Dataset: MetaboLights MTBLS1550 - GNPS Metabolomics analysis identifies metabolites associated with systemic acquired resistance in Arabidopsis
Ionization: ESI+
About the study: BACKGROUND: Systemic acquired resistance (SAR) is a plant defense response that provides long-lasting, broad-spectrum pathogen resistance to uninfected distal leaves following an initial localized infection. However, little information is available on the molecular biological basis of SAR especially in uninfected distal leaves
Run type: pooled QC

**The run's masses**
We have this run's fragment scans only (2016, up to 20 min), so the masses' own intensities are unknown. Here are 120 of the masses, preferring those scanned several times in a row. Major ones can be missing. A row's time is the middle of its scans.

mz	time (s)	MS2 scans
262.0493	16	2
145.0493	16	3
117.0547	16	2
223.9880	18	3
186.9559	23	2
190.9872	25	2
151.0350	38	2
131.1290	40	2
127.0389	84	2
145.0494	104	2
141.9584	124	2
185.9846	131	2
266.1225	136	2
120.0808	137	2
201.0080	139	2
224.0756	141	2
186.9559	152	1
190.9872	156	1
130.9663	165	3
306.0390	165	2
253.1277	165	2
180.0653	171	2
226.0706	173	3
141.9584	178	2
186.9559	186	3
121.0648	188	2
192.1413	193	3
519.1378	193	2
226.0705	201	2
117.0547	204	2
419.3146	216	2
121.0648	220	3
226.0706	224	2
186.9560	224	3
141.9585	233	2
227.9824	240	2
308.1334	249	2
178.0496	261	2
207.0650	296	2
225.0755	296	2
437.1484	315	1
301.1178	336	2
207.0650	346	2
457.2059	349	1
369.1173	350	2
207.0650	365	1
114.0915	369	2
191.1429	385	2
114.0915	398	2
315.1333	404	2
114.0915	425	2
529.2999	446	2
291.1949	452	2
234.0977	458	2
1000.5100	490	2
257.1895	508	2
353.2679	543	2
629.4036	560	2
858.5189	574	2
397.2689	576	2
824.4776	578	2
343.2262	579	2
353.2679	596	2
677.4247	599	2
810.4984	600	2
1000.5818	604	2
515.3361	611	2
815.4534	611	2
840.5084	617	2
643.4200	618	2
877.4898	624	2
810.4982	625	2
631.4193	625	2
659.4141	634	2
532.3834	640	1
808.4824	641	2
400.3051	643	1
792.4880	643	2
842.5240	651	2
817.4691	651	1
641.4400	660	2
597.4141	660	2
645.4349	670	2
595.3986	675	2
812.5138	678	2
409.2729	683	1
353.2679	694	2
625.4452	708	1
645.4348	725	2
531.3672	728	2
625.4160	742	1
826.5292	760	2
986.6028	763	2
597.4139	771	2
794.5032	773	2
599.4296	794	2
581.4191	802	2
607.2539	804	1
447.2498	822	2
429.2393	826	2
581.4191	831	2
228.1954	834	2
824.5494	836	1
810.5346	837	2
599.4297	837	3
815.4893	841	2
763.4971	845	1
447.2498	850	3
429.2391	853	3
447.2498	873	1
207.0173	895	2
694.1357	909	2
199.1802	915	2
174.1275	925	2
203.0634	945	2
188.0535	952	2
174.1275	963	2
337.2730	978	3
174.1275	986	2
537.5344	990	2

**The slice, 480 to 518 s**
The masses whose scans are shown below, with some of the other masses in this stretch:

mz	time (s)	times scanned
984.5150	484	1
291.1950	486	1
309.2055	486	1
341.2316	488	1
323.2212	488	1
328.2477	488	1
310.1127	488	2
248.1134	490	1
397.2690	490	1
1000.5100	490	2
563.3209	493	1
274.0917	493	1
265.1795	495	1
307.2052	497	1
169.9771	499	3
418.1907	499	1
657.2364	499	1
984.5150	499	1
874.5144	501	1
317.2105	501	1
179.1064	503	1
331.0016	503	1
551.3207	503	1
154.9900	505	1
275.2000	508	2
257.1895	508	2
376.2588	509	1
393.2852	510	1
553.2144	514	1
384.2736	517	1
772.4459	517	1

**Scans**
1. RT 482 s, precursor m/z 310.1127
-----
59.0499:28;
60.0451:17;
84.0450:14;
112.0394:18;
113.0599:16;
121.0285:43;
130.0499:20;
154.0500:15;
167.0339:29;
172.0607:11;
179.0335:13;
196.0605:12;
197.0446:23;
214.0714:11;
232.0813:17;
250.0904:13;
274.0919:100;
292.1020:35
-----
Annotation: Level 2: N-acetylneuraminate | C11H19NO9 | [M+H]+ | CC(=O)NC1C(O)CC(O)(C(=O)O)OC1C(O)C(O)CO Ambiguous: Aceneuramic acid (CC(=O)NC(C(O)CC(=O)C(=O)O)C(O)C(O)C(O)CO) fits too. Class: Organic oxygen compounds / Organooxygen compounds.
Peak formulas, by exact mass:
- m/z 60.0451 C2H6NO+
- m/z 84.0450 C4H6NO+
- m/z 112.0394 C5H6NO2+
- m/z 121.0285 C7H5O2+
- m/z 130.0499 C5H8NO3+
- m/z 154.0500 C7H8NO3+
- m/z 167.0339 C8H7O4+
- m/z 172.0607 C7H10NO4+
- m/z 179.0335 C9H7O4+
- m/z 196.0605 C9H10NO4+
- m/z 197.0446 C9H9O5+
- m/z 214.0714 C9H12NO5+
- m/z 232.0813 C9H14NO6+
- m/z 274.0919 C11H16NO7+

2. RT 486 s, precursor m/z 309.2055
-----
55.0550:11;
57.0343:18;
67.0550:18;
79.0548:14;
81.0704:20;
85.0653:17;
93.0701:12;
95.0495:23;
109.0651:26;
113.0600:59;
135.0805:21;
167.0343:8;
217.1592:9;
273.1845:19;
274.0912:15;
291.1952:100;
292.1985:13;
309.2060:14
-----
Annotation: Ion formula C18H29O4+; adduct and structure open. (p = 0.97).
Peak formulas, by exact mass:
- m/z 55.0550 C4H7+
- m/z 57.0343 C3H5O+
- m/z 67.0550 C5H7+
- m/z 79.0548 C6H7+
- m/z 81.0704 C6H9+
- m/z 85.0653 C5H9O+
- m/z 93.0701 C7H9+
- m/z 95.0495 C6H7O+
- m/z 109.0651 C7H9O+
- m/z 113.0600 C6H9O2+
- m/z 135.0805 C9H11O+
- m/z 167.0343 C8H7O4+
- m/z 217.1592 C15H21O+
- m/z 273.1845 C18H25O2+
- m/z 291.1952 C18H27O3+
- m/z 309.2060 C18H29O4+ precursor

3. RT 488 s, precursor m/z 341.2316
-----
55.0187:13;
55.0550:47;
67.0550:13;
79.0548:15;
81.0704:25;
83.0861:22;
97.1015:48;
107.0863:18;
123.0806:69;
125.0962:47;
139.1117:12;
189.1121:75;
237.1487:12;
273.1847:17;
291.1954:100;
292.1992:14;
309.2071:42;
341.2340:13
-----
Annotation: Ion formula C19H33O5+; adduct and structure open. (p = 0.99).
Peak formulas, by exact mass:
- m/z 55.0187 C3H3O+
- m/z 55.0550 C4H7+
- m/z 67.0550 C5H7+
- m/z 79.0548 C6H7+
- m/z 81.0704 C6H9+
- m/z 83.0861 C6H11+
- m/z 97.1015 C7H13+
- m/z 107.0863 C8H11+
- m/z 123.0806 C8H11O+
- m/z 125.0962 C8H13O+
- m/z 139.1117 C9H15O+
- m/z 189.1121 C9H17O4+
- m/z 237.1487 C14H21O3+
- m/z 273.1847 C18H25O2+
- m/z 291.1954 C18H27O3+
- m/z 309.2071 C18H29O4+
- m/z 341.2340 C19H33O5+ precursor

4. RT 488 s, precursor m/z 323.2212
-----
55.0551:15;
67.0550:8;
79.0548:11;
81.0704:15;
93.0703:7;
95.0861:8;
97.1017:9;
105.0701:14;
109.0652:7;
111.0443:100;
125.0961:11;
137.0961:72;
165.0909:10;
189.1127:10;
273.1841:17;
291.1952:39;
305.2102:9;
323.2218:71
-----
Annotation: Ion formula C19H31O4+; adduct and structure open. (p = 0.98).
Peak formulas, by exact mass:
- m/z 55.0551 C4H7+
- m/z 67.0550 C5H7+
- m/z 79.0548 C6H7+
- m/z 81.0704 C6H9+
- m/z 93.0703 C7H9+
- m/z 95.0861 C7H11+
- m/z 97.1017 C7H13+
- m/z 105.0701 C8H9+
- m/z 109.0652 C7H9O+
- m/z 111.0443 C6H7O2+
- m/z 125.0961 C8H13O+
- m/z 137.0961 C9H13O+
- m/z 165.0909 C10H13O2+
- m/z 189.1127 C9H17O4+
- m/z 291.1952 C18H27O3+
- m/z 323.2218 C19H31O4+ precursor

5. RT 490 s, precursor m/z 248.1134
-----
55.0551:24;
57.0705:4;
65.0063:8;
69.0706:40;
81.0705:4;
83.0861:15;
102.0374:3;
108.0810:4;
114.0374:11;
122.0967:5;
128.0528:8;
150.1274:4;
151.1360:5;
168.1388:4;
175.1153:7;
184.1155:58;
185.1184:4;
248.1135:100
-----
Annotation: [M+H]+ of C11H21NOS2, probably 1-isothiocyanato-9-(methylsulfinyl)nonane, C[S+]([O-])CCCCCCCCCN=C=S. (p = 0.74). Likely class: Sulfoxides.
Peak formulas, by exact mass:
- m/z 55.0551 C4H7+
- m/z 57.0705 C4H9+
- m/z 65.0063 CH5OS+
- m/z 69.0706 C5H9+
- m/z 81.0705 C6H9+
- m/z 83.0861 C6H11+
- m/z 102.0374 C4H8NS+
- m/z 108.0810 C7H10N+
- m/z 114.0374 C5H8NS+
- m/z 122.0967 C8H12N+
- m/z 128.0528 C6H10NS+
- m/z 150.1274 C10H16N+
- m/z 168.1388 C10H18NO+
- m/z 175.1153 C9H19OS+
- m/z 184.1155 C10H18NS+
- m/z 248.1135 C11H22NOS2+ precursor
Possible structures for C11H21NOS2 [M+H]+ (probability):
- 74% 1-isothiocyanato-9-(methylsulfinyl)nonane, C[S+]([O-])CCCCCCCCCN=C=S
- 26% none of these

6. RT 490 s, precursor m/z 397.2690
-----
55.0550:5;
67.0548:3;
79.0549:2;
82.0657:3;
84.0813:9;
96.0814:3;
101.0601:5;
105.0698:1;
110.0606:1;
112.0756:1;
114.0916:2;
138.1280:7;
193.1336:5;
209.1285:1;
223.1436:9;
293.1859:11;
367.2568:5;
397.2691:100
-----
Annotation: Best ion formula, uncertain: C21H37N2O5+. (p = 0.78).
Peak formulas, by exact mass:
- m/z 55.0550 C4H7+
- m/z 67.0548 C5H7+
- m/z 79.0549 C6H7+
- m/z 82.0657 C5H8N+
- m/z 84.0813 C5H10N+
- m/z 96.0814 C6H10N+
- m/z 101.0601 C5H9O2+
- m/z 105.0698 C8H9+
- m/z 110.0606 C6H8NO+
- m/z 112.0756 C6H10NO+
- m/z 114.0916 C6H12NO+
- m/z 138.1280 C9H16N+
- m/z 193.1336 C11H17N2O+
- m/z 209.1285 C11H17N2O2+
- m/z 223.1436 C12H19N2O2+
- m/z 293.1859 C16H25N2O3+
- m/z 397.2691 C21H37N2O5+ precursor

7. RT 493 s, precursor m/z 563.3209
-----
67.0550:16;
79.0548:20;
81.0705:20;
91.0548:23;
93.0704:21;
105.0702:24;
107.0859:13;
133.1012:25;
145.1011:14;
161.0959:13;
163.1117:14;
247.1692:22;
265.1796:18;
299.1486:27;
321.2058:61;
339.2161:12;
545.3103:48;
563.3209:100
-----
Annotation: Best ion formula, uncertain: C31H47O9+. (p = 0.69).
Peak formulas, by exact mass:
- m/z 67.0550 C5H7+
- m/z 79.0548 C6H7+
- m/z 81.0705 C6H9+
- m/z 91.0548 C7H7+
- m/z 93.0704 C7H9+
- m/z 105.0702 C8H9+
- m/z 107.0859 C8H11+
- m/z 133.1012 C10H13+
- m/z 145.1011 C11H13+
- m/z 161.0959 C11H13O+
- m/z 163.1117 C11H15O+
- m/z 247.1692 C16H23O2+
- m/z 265.1796 C16H25O3+
- m/z 299.1486 C15H23O6+
- m/z 321.2058 C19H29O4+
- m/z 339.2161 C19H31O5+
- m/z 545.3103 C31H45O8+
- m/z 563.3209 C31H47O9+ precursor

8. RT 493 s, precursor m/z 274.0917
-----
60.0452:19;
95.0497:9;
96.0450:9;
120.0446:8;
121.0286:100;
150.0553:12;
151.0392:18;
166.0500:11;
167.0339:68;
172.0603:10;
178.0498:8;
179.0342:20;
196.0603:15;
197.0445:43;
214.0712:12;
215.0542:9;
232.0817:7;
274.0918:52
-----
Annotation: Ion formula C11H16NO7+; adduct and structure open. (p = 1.00). Likely class: Organooxygen compounds.
Peak formulas, by exact mass:
- m/z 60.0452 C2H6NO+
- m/z 95.0497 C6H7O+
- m/z 96.0450 C5H6NO+
- m/z 120.0446 C7H6NO+
- m/z 121.0286 C7H5O2+
- m/z 150.0553 C8H8NO2+
- m/z 151.0392 C8H7O3+
- m/z 166.0500 C8H8NO3+
- m/z 167.0339 C8H7O4+
- m/z 172.0603 C7H10NO4+
- m/z 178.0498 C9H8NO3+
- m/z 179.0342 C9H7O4+
- m/z 196.0603 C9H10NO4+
- m/z 197.0445 C9H9O5+
- m/z 214.0712 C9H12NO5+
- m/z 232.0817 C9H14NO6+
- m/z 274.0918 C11H16NO7+ precursor

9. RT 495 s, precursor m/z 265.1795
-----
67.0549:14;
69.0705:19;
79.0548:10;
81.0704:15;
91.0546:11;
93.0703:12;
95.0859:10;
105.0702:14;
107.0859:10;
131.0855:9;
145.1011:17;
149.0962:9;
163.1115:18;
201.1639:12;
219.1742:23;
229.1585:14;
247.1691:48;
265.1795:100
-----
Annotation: Ion formula C16H25O3+; adduct and structure open. (p = 1.00).
Peak formulas, by exact mass:
- m/z 67.0549 C5H7+
- m/z 69.0705 C5H9+
- m/z 79.0548 C6H7+
- m/z 81.0704 C6H9+
- m/z 91.0546 C7H7+
- m/z 93.0703 C7H9+
- m/z 95.0859 C7H11+
- m/z 105.0702 C8H9+
- m/z 107.0859 C8H11+
- m/z 131.0855 C10H11+
- m/z 145.1011 C11H13+
- m/z 149.0962 C10H13O+
- m/z 163.1115 C11H15O+
- m/z 201.1639 C15H21+
- m/z 219.1742 C15H23O+
- m/z 229.1585 C16H21O+
- m/z 247.1691 C16H23O2+
- m/z 265.1795 C16H25O3+ precursor

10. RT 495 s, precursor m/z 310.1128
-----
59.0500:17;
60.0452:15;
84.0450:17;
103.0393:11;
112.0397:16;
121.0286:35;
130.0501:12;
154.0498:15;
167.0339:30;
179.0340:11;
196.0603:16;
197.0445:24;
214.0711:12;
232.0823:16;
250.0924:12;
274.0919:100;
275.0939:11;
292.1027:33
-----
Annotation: [M+H]+, C11H19NO9, CC(=O)NC1C(O)CC(O)(C(=O)O)OC1C(O)C(O)CO, N-acetylneuraminate [level 2] The spectrum does not separate it from Aceneuramic acid (CC(=O)NC(C(O)CC(=O)C(=O)O)C(O)C(O)C(O)CO).
Peak formulas, by exact mass:
- m/z 60.0452 C2H6NO+
- m/z 84.0450 C4H6NO+
- m/z 103.0393 C4H7O3+
- m/z 112.0397 C5H6NO2+
- m/z 121.0286 C7H5O2+
- m/z 130.0501 C5H8NO3+
- m/z 154.0498 C7H8NO3+
- m/z 167.0339 C8H7O4+
- m/z 179.0340 C9H7O4+
- m/z 196.0603 C9H10NO4+
- m/z 197.0445 C9H9O5+
- m/z 214.0711 C9H12NO5+
- m/z 232.0823 C9H14NO6+
- m/z 250.0924 C9H16NO7+
- m/z 274.0919 C11H16NO7+
- m/z 292.1027 C11H18NO8+

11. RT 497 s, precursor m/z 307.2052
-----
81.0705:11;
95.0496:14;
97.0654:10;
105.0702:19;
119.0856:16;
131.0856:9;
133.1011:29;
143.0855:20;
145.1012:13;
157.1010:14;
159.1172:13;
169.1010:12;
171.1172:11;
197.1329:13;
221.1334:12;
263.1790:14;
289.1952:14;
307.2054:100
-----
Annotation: Best ion formula, uncertain: C22H27O+. (p = 0.81).
Peak formulas, by exact mass:
- m/z 81.0705 C6H9+
- m/z 95.0496 C6H7O+
- m/z 97.0654 C6H9O+
- m/z 105.0702 C8H9+
- m/z 119.0856 C9H11+
- m/z 131.0856 C10H11+
- m/z 133.1011 C10H13+
- m/z 143.0855 C11H11+
- m/z 145.1012 C11H13+
- m/z 157.1010 C12H13+
- m/z 159.1172 C12H15+
- m/z 169.1010 C13H13+
- m/z 171.1172 C13H15+
- m/z 197.1329 C15H17+
- m/z 221.1334 C17H17+
- m/z 263.1790 C20H23+
- m/z 289.1952 C22H25+
- m/z 307.2054 C22H27O+ precursor

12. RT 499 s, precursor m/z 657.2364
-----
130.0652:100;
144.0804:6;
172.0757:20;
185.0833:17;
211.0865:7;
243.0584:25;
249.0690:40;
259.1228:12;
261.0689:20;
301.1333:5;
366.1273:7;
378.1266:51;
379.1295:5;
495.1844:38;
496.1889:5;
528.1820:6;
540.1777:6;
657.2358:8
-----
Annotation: Mass differences fit C6H10O5 to 495.1844. Low-mass fragments fit 144.0804 C10H10N+, 130.0652 C9H8N+.

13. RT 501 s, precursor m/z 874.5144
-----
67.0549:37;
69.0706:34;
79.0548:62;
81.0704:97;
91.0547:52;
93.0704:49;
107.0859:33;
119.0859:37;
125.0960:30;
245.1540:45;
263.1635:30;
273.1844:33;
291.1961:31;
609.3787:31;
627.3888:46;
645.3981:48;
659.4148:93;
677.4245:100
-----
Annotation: Best ion formula, uncertain: C44H76NO16+. (p = 0.70).
Peak formulas, by exact mass:
- m/z 67.0549 C5H7+
- m/z 69.0706 C5H9+
- m/z 79.0548 C6H7+
- m/z 81.0704 C6H9+
- m/z 91.0547 C7H7+
- m/z 93.0704 C7H9+
- m/z 107.0859 C8H11+
- m/z 119.0859 C9H11+
- m/z 125.0960 C8H13O+
- m/z 245.1540 C16H21O2+
- m/z 273.1844 C18H25O2+
- m/z 291.1961 C18H27O3+

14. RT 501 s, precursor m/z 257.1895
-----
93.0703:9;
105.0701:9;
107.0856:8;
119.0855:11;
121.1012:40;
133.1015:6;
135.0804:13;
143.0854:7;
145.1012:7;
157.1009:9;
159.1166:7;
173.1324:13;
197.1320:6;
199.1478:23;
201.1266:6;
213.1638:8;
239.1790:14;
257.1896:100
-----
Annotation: Ion formula C18H25O+; adduct and structure open. (p = 1.00). Likely class: Prenol lipids.
Peak formulas, by exact mass:
- m/z 93.0703 C7H9+
- m/z 105.0701 C8H9+
- m/z 107.0856 C8H11+
- m/z 119.0855 C9H11+
- m/z 121.1012 C9H13+
- m/z 133.1015 C10H13+
- m/z 135.0804 C9H11O+
- m/z 143.0854 C11H11+
- m/z 145.1012 C11H13+
- m/z 157.1009 C12H13+
- m/z 159.1166 C12H15+
- m/z 173.1324 C13H17+
- m/z 197.1320 C15H17+
- m/z 199.1478 C15H19+
- m/z 213.1638 C16H21+
- m/z 239.1790 C18H23+
- m/z 257.1896 C18H25O+ precursor

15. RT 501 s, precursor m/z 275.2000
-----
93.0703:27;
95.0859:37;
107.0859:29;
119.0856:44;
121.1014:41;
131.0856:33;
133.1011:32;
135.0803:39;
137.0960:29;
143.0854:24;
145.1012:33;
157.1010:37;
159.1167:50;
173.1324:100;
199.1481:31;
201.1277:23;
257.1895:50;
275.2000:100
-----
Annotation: Ion formula C18H27O2+; adduct and structure open. (p = 1.00). Likely class: Prenol lipids.
Peak formulas, by exact mass:
- m/z 93.0703 C7H9+
- m/z 95.0859 C7H11+
- m/z 107.0859 C8H11+
- m/z 119.0856 C9H11+
- m/z 121.1014 C9H13+
- m/z 131.0856 C10H11+
- m/z 133.1011 C10H13+
- m/z 135.0803 C9H11O+
- m/z 137.0960 C9H13O+
- m/z 143.0854 C11H11+
- m/z 145.1012 C11H13+
- m/z 157.1010 C12H13+
- m/z 159.1167 C12H15+
- m/z 173.1324 C13H17+
- m/z 199.1481 C15H19+
- m/z 201.1277 C14H17O+
- m/z 257.1895 C18H25O+
- m/z 275.2000 C18H27O2+ precursor

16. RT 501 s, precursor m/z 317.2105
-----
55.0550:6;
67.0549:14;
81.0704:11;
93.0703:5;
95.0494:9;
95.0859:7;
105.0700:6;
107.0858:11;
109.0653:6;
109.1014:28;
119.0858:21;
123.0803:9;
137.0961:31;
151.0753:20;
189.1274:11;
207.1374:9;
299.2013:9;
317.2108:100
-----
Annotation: Ion formula C20H29O3+; adduct and structure open. (p = 1.00).
Peak formulas, by exact mass:
- m/z 55.0550 C4H7+
- m/z 67.0549 C5H7+
- m/z 81.0704 C6H9+
- m/z 93.0703 C7H9+
- m/z 95.0494 C6H7O+
- m/z 95.0859 C7H11+
- m/z 105.0700 C8H9+
- m/z 107.0858 C8H11+
- m/z 109.0653 C7H9O+
- m/z 109.1014 C8H13+
- m/z 119.0858 C9H11+
- m/z 123.0803 C8H11O+
- m/z 137.0961 C9H13O+
- m/z 151.0753 C9H11O2+
- m/z 189.1274 C13H17O+
- m/z 207.1374 C13H19O2+
- m/z 299.2013 C20H27O2+
- m/z 317.2108 C20H29O3+ precursor

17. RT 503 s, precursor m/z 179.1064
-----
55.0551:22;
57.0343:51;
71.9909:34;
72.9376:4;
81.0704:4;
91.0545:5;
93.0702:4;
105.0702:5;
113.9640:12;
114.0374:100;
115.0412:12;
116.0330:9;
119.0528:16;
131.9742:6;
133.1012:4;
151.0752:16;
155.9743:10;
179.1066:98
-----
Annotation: C11H15O2+; most likely C11H14O2 as [M+H]+. No structure assigned.

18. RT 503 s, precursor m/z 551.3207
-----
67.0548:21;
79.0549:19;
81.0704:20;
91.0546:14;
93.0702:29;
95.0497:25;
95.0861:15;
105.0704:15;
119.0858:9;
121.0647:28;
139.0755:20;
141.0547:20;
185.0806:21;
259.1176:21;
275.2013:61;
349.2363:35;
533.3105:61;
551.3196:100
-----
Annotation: Best ion formula, uncertain: C30H47O9+. (p = 0.70).
Peak formulas, by exact mass:
- m/z 67.0548 C5H7+
- m/z 79.0549 C6H7+
- m/z 81.0704 C6H9+
- m/z 91.0546 C7H7+
- m/z 93.0702 C7H9+
- m/z 95.0497 C6H7O+
- m/z 95.0861 C7H11+
- m/z 105.0704 C8H9+
- m/z 119.0858 C9H11+
- m/z 121.0647 C8H9O+
- m/z 139.0755 C8H11O2+
- m/z 141.0547 C7H9O3+
- m/z 185.0806 C9H13O4+
- m/z 259.1176 C12H19O6+
- m/z 275.2013 C18H27O2+
- m/z 533.3105 C30H45O8+
- m/z 551.3196 C30H47O9+ precursor

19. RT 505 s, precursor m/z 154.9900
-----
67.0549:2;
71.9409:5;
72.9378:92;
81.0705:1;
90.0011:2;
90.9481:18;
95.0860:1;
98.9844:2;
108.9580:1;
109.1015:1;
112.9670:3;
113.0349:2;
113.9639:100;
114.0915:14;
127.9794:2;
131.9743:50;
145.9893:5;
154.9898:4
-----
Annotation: Likely inorganic or metal-containing ion. (p = 0.80)

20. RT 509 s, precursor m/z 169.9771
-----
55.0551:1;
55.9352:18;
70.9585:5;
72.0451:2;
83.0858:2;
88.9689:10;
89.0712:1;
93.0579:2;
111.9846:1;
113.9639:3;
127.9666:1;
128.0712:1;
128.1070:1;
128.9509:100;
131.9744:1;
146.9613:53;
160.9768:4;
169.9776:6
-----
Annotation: Likely inorganic or metal-containing ion. (p = 0.80)

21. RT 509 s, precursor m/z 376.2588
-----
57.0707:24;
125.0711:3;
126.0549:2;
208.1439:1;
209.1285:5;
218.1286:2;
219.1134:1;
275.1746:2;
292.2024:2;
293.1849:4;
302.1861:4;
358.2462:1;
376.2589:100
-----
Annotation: [M+H]+ of C21H33N3O3, probably CC(C)(C)C(=O)Nc1cc(NC(=O)C(C)(C)C)cc(NC(=O)C(C)(C)C)c1. (p = 0.75). Likely class: Benzene and substituted derivatives.
Peak formulas, by exact mass:
- m/z 57.0707 C4H9+
- m/z 125.0711 C6H9N2O+
- m/z 126.0549 C6H8NO2+
- m/z 208.1439 C11H18N3O+
- m/z 209.1285 C11H17N2O2+
- m/z 218.1286 C12H16N3O+
- m/z 292.2024 C16H26N3O2+
- m/z 302.1861 C17H24N3O2+
- m/z 376.2589 C21H34N3O3+ precursor
Possible structures for C21H33N3O3 [M+H]+ (probability):
- 75% CC(C)(C)C(=O)Nc1cc(NC(=O)C(C)(C)C)cc(NC(=O)C(C)(C)C)c1
- 25% none of these

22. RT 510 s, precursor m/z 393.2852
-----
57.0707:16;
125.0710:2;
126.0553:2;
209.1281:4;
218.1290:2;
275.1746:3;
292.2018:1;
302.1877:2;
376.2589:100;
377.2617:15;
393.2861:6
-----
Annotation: Comes out with scan 21, and the two masses fit one molecule, C21H33N3O3, as [M+H]+ there and [M+NH4]+ here. Tentatively CC(C)(C)C(=O)Nc1cc(NC(=O)C(C)(C)C)cc(NC(=O)C(C)(C)C)c1 (C21H33N3O3, [M+NH4]+). (p = 0.64). Likely class: Benzene and substituted derivatives.
Peak formulas, by exact mass:
- m/z 57.0707 C4H9+
- m/z 376.2589 C21H34N3O3+
- m/z 393.2861 C21H37N4O3+ precursor
Possible structures for C21H33N3O3 [M+NH4]+ (probability):
- 64% CC(C)(C)C(=O)Nc1cc(NC(=O)C(C)(C)C)cc(NC(=O)C(C)(C)C)c1
- 5% N-[3,5-bis(2-methylbutanoylamino)phenyl]-2-methylbutanamide, CCC(C)C(=O)Nc1cc(NC(=O)C(C)CC)cc(NC(=O)C(C)CC)c1
- 31% none of these

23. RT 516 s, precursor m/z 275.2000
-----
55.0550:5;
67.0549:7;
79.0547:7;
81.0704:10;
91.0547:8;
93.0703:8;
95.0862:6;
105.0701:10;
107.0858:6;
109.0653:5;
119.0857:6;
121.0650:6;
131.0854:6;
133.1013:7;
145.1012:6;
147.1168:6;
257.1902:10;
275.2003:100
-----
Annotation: Ion formula C18H27O2+; adduct and structure open. (p = 1.00).
Peak formulas, by exact mass:
- m/z 55.0550 C4H7+
- m/z 67.0549 C5H7+
- m/z 79.0547 C6H7+
- m/z 81.0704 C6H9+
- m/z 91.0547 C7H7+
- m/z 93.0703 C7H9+
- m/z 95.0862 C7H11+
- m/z 105.0701 C8H9+
- m/z 107.0858 C8H11+
- m/z 109.0653 C7H9O+
- m/z 119.0857 C9H11+
- m/z 121.0650 C8H9O+
- m/z 131.0854 C10H11+
- m/z 133.1013 C10H13+
- m/z 145.1012 C11H13+
- m/z 147.1168 C11H15+
- m/z 257.1902 C18H25O+
- m/z 275.2003 C18H27O2+ precursor

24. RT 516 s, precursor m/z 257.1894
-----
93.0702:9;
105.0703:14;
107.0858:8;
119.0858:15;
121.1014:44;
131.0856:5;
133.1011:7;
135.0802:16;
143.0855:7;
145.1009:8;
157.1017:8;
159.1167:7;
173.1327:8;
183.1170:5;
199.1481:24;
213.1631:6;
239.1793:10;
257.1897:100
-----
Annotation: Ion formula C18H25O+; adduct and structure open. (p = 1.00). Likely class: Prenol lipids.
Peak formulas, by exact mass:
- m/z 93.0702 C7H9+
- m/z 105.0703 C8H9+
- m/z 107.0858 C8H11+
- m/z 119.0858 C9H11+
- m/z 121.1014 C9H13+
- m/z 131.0856 C10H11+
- m/z 133.1011 C10H13+
- m/z 135.0802 C9H11O+
- m/z 143.0855 C11H11+
- m/z 145.1009 C11H13+
- m/z 157.1017 C12H13+
- m/z 159.1167 C12H15+
- m/z 173.1327 C13H17+
- m/z 183.1170 C14H15+
- m/z 199.1481 C15H19+
- m/z 239.1793 C18H23+
- m/z 257.1897 C18H25O+ precursor

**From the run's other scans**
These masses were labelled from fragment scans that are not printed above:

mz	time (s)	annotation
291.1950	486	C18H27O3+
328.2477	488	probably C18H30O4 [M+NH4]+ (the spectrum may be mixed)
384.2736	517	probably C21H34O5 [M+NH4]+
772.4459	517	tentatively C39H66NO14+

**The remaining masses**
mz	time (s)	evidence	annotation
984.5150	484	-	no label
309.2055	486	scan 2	C18H29O4+
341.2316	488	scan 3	C19H33O5+
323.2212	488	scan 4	C19H31O4+
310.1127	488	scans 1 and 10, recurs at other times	putatively N-acetylneuraminate or an isomer, C11H19NO9 [M+H]+ (perhaps background, or a peak's tail)
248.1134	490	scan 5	likely 1-isothiocyanato-9-(methylsulfinyl)nonane, C11H21NOS2 [M+H]+
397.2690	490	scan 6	tentatively C21H37N2O5+
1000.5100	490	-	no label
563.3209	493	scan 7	tentatively C31H47O9+
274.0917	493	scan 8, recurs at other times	C11H16NO7+ (perhaps background, or a peak's tail)
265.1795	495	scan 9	C16H25O3+
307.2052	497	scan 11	tentatively C22H27O+
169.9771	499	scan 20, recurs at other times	probably an inorganic or metal-containing ion (perhaps background, or a peak's tail)
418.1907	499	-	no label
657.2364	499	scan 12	no label
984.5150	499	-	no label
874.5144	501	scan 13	tentatively C44H76NO16+
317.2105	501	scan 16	C20H29O3+
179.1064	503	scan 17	probably C11H14O2 [M+H]+
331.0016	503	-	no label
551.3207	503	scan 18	tentatively C30H47O9+
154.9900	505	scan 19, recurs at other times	probably an inorganic or metal-containing ion (perhaps background, or a peak's tail)
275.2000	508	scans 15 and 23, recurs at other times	C18H27O2+ (perhaps background, or a peak's tail)
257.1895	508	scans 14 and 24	C18H25O+
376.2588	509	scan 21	likely CC(C)(C)C(=O)Nc1cc(NC(=O)C(C)(C)C)cc(NC(=O)C(C)(C)C)c1, C21H33N3O3 [M+H]+, usually a lab contaminant
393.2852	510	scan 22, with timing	probably [M+NH4]+ of the molecule that gives 376.2588 (C21H33N3O3), usually a lab contaminant
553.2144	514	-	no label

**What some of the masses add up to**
- At 509 s, 2 masses probably come from one molecule, likely CC(C)(C)C(=O)Nc1cc(NC(=O)C(C)(C)C)cc(NC(=O)C(C)(C)C)c1 (C21H33N3O3), usually a lab contaminant: 376.2588 [M+H]+ and 393.2852 [M+NH4]+.